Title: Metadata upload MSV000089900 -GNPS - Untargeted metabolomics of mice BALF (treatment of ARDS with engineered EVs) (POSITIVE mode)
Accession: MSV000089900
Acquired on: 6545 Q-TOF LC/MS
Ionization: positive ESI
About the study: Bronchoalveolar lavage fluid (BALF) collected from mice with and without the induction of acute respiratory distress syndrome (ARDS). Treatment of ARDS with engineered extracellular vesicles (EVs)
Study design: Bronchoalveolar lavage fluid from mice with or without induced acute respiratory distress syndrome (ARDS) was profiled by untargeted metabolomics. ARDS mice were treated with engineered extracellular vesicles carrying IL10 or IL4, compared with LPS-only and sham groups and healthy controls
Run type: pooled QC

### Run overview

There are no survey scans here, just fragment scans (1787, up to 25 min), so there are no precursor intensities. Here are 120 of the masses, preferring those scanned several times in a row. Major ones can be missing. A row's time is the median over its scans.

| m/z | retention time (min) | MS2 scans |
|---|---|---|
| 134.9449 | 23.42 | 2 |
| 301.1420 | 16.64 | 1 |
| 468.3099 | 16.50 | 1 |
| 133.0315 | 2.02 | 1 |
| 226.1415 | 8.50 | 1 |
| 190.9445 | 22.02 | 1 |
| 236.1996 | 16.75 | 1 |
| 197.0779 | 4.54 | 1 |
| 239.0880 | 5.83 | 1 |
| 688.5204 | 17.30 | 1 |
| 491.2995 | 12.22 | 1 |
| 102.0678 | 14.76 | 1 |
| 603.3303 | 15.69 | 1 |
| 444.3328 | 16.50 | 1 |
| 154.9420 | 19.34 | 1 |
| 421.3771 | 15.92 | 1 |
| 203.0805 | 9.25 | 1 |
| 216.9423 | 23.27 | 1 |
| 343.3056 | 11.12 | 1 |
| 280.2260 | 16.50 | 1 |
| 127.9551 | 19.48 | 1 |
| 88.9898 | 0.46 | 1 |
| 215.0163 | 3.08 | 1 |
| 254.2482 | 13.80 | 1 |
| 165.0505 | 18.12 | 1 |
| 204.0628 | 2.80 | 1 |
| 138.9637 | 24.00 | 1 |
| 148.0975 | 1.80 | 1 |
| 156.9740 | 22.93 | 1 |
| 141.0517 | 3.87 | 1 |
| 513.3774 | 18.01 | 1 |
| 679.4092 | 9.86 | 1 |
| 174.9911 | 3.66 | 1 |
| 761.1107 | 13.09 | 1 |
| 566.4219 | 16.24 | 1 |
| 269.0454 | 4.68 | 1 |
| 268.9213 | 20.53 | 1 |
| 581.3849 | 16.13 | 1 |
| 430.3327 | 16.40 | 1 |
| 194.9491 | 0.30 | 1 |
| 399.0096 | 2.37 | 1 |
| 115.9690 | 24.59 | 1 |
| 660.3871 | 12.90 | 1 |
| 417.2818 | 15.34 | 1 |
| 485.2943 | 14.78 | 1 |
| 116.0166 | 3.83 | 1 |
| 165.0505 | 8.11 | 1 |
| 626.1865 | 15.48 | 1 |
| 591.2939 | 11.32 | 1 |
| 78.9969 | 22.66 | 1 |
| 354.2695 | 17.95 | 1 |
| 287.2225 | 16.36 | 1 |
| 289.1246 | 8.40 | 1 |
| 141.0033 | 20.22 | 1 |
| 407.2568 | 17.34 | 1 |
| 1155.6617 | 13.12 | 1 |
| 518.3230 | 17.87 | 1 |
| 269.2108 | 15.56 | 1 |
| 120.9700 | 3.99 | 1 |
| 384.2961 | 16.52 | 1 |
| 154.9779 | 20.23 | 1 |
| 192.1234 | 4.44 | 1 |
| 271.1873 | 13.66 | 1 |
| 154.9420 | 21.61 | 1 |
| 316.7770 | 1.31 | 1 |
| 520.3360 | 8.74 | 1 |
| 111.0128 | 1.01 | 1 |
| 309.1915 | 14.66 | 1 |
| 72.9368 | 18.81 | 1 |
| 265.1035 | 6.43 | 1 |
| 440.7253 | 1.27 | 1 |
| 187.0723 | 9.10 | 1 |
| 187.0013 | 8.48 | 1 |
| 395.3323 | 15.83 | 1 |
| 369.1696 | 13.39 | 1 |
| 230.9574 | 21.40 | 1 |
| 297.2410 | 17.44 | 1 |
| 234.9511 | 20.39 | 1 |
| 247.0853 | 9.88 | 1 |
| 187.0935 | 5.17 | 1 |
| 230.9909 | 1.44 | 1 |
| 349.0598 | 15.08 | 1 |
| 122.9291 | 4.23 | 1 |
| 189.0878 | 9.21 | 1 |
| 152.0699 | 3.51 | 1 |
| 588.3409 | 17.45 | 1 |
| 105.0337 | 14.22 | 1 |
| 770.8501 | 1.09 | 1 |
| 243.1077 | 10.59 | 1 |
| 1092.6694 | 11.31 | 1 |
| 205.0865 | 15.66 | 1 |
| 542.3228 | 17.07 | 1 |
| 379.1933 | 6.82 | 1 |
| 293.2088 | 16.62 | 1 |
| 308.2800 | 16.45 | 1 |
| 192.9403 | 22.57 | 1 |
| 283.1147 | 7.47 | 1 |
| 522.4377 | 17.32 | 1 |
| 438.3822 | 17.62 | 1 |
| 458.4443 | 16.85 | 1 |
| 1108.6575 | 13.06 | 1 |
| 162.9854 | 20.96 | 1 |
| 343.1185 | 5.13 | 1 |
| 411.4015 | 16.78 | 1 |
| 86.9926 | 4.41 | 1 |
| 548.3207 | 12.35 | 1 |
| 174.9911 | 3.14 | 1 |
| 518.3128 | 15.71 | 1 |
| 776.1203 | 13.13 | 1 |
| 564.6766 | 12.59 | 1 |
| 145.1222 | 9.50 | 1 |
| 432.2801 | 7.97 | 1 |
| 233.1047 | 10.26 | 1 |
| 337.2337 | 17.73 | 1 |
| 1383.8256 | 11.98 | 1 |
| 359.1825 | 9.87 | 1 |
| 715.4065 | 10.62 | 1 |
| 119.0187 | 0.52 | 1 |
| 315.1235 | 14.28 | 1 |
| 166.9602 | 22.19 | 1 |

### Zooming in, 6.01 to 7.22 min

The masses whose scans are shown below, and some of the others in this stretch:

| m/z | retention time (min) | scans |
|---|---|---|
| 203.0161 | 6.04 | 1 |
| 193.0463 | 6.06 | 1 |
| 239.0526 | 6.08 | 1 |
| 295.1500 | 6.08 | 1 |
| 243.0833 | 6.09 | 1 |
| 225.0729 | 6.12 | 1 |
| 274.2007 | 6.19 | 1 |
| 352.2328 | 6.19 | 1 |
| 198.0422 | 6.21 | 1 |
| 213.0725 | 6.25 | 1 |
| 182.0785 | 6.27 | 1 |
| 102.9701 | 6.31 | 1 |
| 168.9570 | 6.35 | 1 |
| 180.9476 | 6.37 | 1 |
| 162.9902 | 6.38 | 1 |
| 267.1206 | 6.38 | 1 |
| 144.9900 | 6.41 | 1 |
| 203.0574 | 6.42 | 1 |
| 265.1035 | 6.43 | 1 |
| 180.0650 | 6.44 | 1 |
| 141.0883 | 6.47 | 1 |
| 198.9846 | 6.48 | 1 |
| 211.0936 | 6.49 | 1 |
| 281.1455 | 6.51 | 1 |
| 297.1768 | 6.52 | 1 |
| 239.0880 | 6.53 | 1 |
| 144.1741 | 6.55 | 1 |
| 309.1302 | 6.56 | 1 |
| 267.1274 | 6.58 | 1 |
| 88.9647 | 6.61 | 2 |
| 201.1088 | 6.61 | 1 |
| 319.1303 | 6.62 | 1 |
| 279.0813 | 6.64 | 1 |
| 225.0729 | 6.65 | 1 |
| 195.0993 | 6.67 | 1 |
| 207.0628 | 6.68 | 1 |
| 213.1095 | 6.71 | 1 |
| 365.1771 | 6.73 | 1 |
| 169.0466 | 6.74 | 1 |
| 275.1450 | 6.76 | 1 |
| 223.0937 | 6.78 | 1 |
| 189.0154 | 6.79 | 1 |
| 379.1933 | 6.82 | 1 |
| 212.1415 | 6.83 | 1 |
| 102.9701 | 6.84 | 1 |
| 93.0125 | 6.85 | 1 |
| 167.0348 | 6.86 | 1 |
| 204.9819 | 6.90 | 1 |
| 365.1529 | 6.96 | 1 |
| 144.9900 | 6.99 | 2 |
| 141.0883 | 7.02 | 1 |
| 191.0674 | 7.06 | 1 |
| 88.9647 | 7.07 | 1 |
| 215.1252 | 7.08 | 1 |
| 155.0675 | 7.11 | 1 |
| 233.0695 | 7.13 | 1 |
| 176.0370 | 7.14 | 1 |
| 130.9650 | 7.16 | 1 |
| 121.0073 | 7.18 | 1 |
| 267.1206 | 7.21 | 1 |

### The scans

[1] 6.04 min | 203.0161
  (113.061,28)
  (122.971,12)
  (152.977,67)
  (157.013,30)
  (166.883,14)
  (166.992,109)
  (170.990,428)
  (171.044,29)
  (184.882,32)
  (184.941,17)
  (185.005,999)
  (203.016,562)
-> C5H8NaO7+; most likely C5H8O7 as [M+Na]+. No structure assigned.
Peak formulas, by exact mass: 170.990 C4H4NaO6+ (loss of CH4O) | 185.005 C5H6NaO6+ (loss of H2O) | 203.016 C5H8NaO7+ precursor
Ranked candidates for C5H8O7 [M+Na]+: 0.13 COC(O)(C(=O)O)C(O)C(=O)O (in silico) | 0.06 COC(=O)C(O)C(O)(O)C(=O)O (in silico) | 0.81 none of these

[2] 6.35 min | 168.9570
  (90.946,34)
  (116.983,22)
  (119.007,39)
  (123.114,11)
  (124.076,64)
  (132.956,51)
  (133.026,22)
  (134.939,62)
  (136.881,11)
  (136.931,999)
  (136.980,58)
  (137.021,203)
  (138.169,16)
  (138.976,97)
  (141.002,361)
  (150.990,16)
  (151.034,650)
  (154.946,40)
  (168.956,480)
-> Reads as inorganic or metal-containing ion. This scan alone may not settle the call.

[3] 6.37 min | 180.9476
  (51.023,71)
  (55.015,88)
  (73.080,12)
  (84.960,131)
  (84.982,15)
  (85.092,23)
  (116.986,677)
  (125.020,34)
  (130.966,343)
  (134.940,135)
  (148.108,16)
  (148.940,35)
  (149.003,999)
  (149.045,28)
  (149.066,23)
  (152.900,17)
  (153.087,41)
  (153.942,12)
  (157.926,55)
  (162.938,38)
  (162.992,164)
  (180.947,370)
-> Reads as inorganic or metal-containing ion.

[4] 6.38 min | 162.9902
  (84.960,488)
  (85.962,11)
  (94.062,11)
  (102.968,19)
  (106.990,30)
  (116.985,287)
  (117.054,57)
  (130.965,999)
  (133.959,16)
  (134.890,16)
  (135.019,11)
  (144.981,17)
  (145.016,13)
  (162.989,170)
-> Reads as inorganic or metal-containing ion.

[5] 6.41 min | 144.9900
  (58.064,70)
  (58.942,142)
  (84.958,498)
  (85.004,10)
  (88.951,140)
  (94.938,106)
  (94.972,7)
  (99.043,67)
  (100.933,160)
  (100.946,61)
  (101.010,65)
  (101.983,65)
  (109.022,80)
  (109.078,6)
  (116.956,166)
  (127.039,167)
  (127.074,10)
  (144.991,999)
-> Reads as inorganic or metal-containing ion. This scan alone may not settle the call.

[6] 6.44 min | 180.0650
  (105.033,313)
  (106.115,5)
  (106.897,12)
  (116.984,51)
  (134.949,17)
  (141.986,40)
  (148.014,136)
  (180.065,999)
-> Tentative composition C9H10NO3+.
Peak formulas, by exact mass: 105.033 C7H5O+ (loss of C2H5NO2) | 180.065 C9H10NO3+ precursor

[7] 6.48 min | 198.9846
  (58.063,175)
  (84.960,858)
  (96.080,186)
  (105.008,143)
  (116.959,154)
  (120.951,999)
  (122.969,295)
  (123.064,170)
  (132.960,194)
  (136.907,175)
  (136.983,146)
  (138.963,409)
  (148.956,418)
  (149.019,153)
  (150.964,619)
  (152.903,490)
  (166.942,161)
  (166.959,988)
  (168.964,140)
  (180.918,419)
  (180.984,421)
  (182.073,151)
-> Reads as inorganic or metal-containing ion. This scan alone may not settle the call.

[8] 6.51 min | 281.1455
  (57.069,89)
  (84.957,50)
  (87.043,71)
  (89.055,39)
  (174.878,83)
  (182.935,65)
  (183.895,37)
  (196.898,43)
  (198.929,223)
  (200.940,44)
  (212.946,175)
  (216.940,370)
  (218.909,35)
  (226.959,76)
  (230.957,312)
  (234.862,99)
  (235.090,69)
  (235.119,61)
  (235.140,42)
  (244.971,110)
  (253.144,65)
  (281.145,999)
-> Precursor loses CH2O2 to 235.140. No confident formula. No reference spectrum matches.

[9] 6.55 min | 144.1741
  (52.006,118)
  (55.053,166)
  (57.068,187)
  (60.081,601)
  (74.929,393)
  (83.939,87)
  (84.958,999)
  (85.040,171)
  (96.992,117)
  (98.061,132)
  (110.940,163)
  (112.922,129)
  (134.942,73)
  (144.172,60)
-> Tentative composition C9H22N+. This scan alone may not settle the call. Some main peaks are unassigned, so the spectrum may be mixed.

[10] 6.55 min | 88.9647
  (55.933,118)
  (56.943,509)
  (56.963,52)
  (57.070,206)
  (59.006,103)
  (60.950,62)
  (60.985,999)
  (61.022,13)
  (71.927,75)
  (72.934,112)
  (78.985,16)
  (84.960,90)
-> Reads as inorganic or metal-containing ion.

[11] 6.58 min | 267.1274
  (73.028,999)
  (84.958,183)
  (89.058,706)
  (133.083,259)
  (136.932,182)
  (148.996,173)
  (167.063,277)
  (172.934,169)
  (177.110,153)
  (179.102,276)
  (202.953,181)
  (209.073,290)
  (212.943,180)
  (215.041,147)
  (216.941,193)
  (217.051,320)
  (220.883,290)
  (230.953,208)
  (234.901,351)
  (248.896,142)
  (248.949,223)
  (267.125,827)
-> No confident formula. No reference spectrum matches.

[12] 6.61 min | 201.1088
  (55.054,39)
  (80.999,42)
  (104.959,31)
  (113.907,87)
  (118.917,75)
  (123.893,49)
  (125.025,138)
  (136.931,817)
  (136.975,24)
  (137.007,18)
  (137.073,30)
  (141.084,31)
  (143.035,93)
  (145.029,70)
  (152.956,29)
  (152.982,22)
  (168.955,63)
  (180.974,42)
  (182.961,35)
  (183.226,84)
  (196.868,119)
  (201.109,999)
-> Reads as inorganic or metal-containing ion. This scan alone may not settle the call.

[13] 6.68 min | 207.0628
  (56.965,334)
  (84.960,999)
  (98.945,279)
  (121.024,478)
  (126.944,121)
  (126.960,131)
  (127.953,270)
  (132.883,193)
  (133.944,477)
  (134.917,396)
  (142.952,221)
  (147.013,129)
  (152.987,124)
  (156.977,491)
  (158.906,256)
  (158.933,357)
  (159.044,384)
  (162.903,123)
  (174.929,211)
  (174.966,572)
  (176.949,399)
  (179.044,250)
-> Tentative composition C9H12NaO4+. This spectrum alone may not be enough to confirm it. Some main peaks are unassigned, so the spectrum may be mixed.

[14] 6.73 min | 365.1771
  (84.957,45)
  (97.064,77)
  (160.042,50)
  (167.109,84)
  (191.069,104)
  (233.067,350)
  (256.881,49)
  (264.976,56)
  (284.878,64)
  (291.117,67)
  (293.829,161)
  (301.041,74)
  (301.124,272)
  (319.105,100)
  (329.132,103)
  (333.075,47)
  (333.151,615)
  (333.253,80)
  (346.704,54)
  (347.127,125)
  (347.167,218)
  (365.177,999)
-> Precursor loses H2O to 347.167, CH4O to 333.151. No confident formula. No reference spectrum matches.

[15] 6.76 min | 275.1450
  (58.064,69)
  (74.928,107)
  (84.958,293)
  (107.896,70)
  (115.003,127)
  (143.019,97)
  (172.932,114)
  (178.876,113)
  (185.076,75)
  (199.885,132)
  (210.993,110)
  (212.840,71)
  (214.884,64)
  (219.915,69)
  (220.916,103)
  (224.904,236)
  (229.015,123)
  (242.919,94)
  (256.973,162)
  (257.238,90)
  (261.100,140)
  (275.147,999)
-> No confident formula. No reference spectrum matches.

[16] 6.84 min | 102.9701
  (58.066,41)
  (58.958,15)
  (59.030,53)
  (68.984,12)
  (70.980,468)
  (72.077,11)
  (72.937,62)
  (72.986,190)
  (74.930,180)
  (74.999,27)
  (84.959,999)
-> Reads as inorganic or metal-containing ion.

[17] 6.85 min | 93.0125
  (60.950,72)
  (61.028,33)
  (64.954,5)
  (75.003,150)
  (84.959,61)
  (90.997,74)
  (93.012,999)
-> Tentative composition CH5N2OS+. This scan alone may not settle the call.

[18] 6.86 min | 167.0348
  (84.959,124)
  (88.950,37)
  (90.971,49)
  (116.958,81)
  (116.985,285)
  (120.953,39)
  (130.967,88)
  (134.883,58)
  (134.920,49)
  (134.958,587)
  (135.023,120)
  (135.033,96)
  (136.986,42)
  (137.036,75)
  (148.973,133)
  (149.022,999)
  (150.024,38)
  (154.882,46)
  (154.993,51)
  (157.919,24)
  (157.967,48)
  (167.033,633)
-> Tentative composition C8H7O4+.

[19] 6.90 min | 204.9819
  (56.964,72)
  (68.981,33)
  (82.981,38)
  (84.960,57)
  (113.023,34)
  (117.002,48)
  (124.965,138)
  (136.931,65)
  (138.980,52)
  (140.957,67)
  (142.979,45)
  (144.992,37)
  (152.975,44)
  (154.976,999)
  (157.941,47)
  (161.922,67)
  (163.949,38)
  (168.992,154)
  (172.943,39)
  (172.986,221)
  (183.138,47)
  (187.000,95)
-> Reads as inorganic or metal-containing ion.

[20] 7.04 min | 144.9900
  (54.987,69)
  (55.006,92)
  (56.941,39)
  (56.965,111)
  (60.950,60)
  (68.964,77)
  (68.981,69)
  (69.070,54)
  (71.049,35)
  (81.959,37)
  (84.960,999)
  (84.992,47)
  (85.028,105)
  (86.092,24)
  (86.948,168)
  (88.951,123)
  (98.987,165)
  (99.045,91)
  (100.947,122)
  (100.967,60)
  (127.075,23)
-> Reads as inorganic or metal-containing ion. This scan alone may not settle the call.

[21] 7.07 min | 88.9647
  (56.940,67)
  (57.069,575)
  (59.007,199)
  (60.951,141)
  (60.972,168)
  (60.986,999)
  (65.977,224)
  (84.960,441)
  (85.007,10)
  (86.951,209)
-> Reads as inorganic or metal-containing ion.

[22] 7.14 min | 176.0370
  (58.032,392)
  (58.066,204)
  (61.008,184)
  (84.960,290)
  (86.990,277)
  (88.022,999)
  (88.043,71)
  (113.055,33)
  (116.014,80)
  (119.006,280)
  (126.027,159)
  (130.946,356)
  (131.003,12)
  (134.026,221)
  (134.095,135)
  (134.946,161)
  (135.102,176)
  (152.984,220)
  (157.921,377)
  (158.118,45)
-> Tentative composition C6H10NO3S+. Possibly formed in the source.

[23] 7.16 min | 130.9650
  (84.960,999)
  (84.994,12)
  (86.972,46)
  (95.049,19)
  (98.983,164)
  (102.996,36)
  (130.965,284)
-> Reads as inorganic or metal-containing ion. This scan alone may not settle the call.

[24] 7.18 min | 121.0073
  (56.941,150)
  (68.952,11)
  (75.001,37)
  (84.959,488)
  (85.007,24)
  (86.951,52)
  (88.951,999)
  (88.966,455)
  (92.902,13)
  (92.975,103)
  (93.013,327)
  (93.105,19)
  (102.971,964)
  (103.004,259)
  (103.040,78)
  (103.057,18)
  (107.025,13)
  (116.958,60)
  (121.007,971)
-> Reads as inorganic or metal-containing ion.

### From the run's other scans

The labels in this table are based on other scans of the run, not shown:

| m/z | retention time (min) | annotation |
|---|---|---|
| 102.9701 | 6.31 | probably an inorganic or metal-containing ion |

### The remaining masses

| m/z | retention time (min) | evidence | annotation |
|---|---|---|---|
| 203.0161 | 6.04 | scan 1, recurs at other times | probably C5H8O7 [M+Na]+ (perhaps background, or a peak's tail) |
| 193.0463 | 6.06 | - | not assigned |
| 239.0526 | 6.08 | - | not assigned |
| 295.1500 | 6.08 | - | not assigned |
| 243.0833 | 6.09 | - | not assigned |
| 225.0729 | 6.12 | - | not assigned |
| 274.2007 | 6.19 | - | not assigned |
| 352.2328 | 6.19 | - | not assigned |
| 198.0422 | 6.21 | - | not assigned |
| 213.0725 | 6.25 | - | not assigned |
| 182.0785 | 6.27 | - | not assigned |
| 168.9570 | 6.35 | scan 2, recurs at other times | probably an inorganic or metal-containing ion (perhaps background, or a peak's tail) |
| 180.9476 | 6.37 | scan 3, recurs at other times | probably an inorganic or metal-containing ion (perhaps background, or a peak's tail) |
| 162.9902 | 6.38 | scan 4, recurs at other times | probably an inorganic or metal-containing ion (perhaps background, or a peak's tail) |
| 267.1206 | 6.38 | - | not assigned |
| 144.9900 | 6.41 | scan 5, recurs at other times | probably an inorganic or metal-containing ion (perhaps background, or a peak's tail) |
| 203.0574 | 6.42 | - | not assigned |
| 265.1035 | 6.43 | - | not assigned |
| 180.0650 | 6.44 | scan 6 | tentatively C9H10NO3+ |
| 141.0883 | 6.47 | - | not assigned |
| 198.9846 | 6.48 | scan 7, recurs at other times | probably an inorganic or metal-containing ion (perhaps background, or a peak's tail) |
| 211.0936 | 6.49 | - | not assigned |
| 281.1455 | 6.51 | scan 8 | not assigned |
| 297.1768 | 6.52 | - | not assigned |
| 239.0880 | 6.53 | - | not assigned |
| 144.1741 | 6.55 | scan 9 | tentatively C9H22N+ (the spectrum may be mixed) |
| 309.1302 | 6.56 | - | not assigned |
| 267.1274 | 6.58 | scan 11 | not assigned |
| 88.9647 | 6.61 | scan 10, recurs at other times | probably an inorganic or metal-containing ion (perhaps background, or a peak's tail) |
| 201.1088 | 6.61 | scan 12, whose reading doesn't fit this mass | not assigned |
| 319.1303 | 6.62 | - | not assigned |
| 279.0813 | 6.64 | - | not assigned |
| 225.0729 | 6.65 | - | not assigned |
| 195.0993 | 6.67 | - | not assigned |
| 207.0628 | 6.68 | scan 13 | tentatively C9H12NaO4+ (the spectrum may be mixed) |
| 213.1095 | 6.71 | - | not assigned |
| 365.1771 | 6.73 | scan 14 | not assigned |
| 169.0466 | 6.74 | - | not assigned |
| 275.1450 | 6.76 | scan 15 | not assigned |
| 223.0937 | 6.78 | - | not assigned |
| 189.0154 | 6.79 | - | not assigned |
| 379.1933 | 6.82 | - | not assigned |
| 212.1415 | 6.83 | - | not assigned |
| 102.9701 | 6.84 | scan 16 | probably an inorganic or metal-containing ion |
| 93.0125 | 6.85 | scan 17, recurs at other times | tentatively CH5N2OS+ (perhaps background, or a peak's tail) |
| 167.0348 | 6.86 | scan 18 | tentatively C8H7O4+ |
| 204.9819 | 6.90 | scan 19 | probably an inorganic or metal-containing ion |
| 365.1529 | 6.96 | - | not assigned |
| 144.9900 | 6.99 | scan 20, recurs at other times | probably an inorganic or metal-containing ion (perhaps background, or a peak's tail) |
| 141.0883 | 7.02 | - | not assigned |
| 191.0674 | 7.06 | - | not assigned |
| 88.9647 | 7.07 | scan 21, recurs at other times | probably an inorganic or metal-containing ion (perhaps background, or a peak's tail) |
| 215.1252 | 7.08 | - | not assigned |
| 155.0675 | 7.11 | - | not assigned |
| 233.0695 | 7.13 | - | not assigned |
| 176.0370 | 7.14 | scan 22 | tentatively C6H10NO3S+ |
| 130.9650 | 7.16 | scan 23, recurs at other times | probably an inorganic or metal-containing ion (perhaps background, or a peak's tail) |
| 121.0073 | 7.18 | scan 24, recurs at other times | probably an inorganic or metal-containing ion (perhaps background, or a peak's tail) |
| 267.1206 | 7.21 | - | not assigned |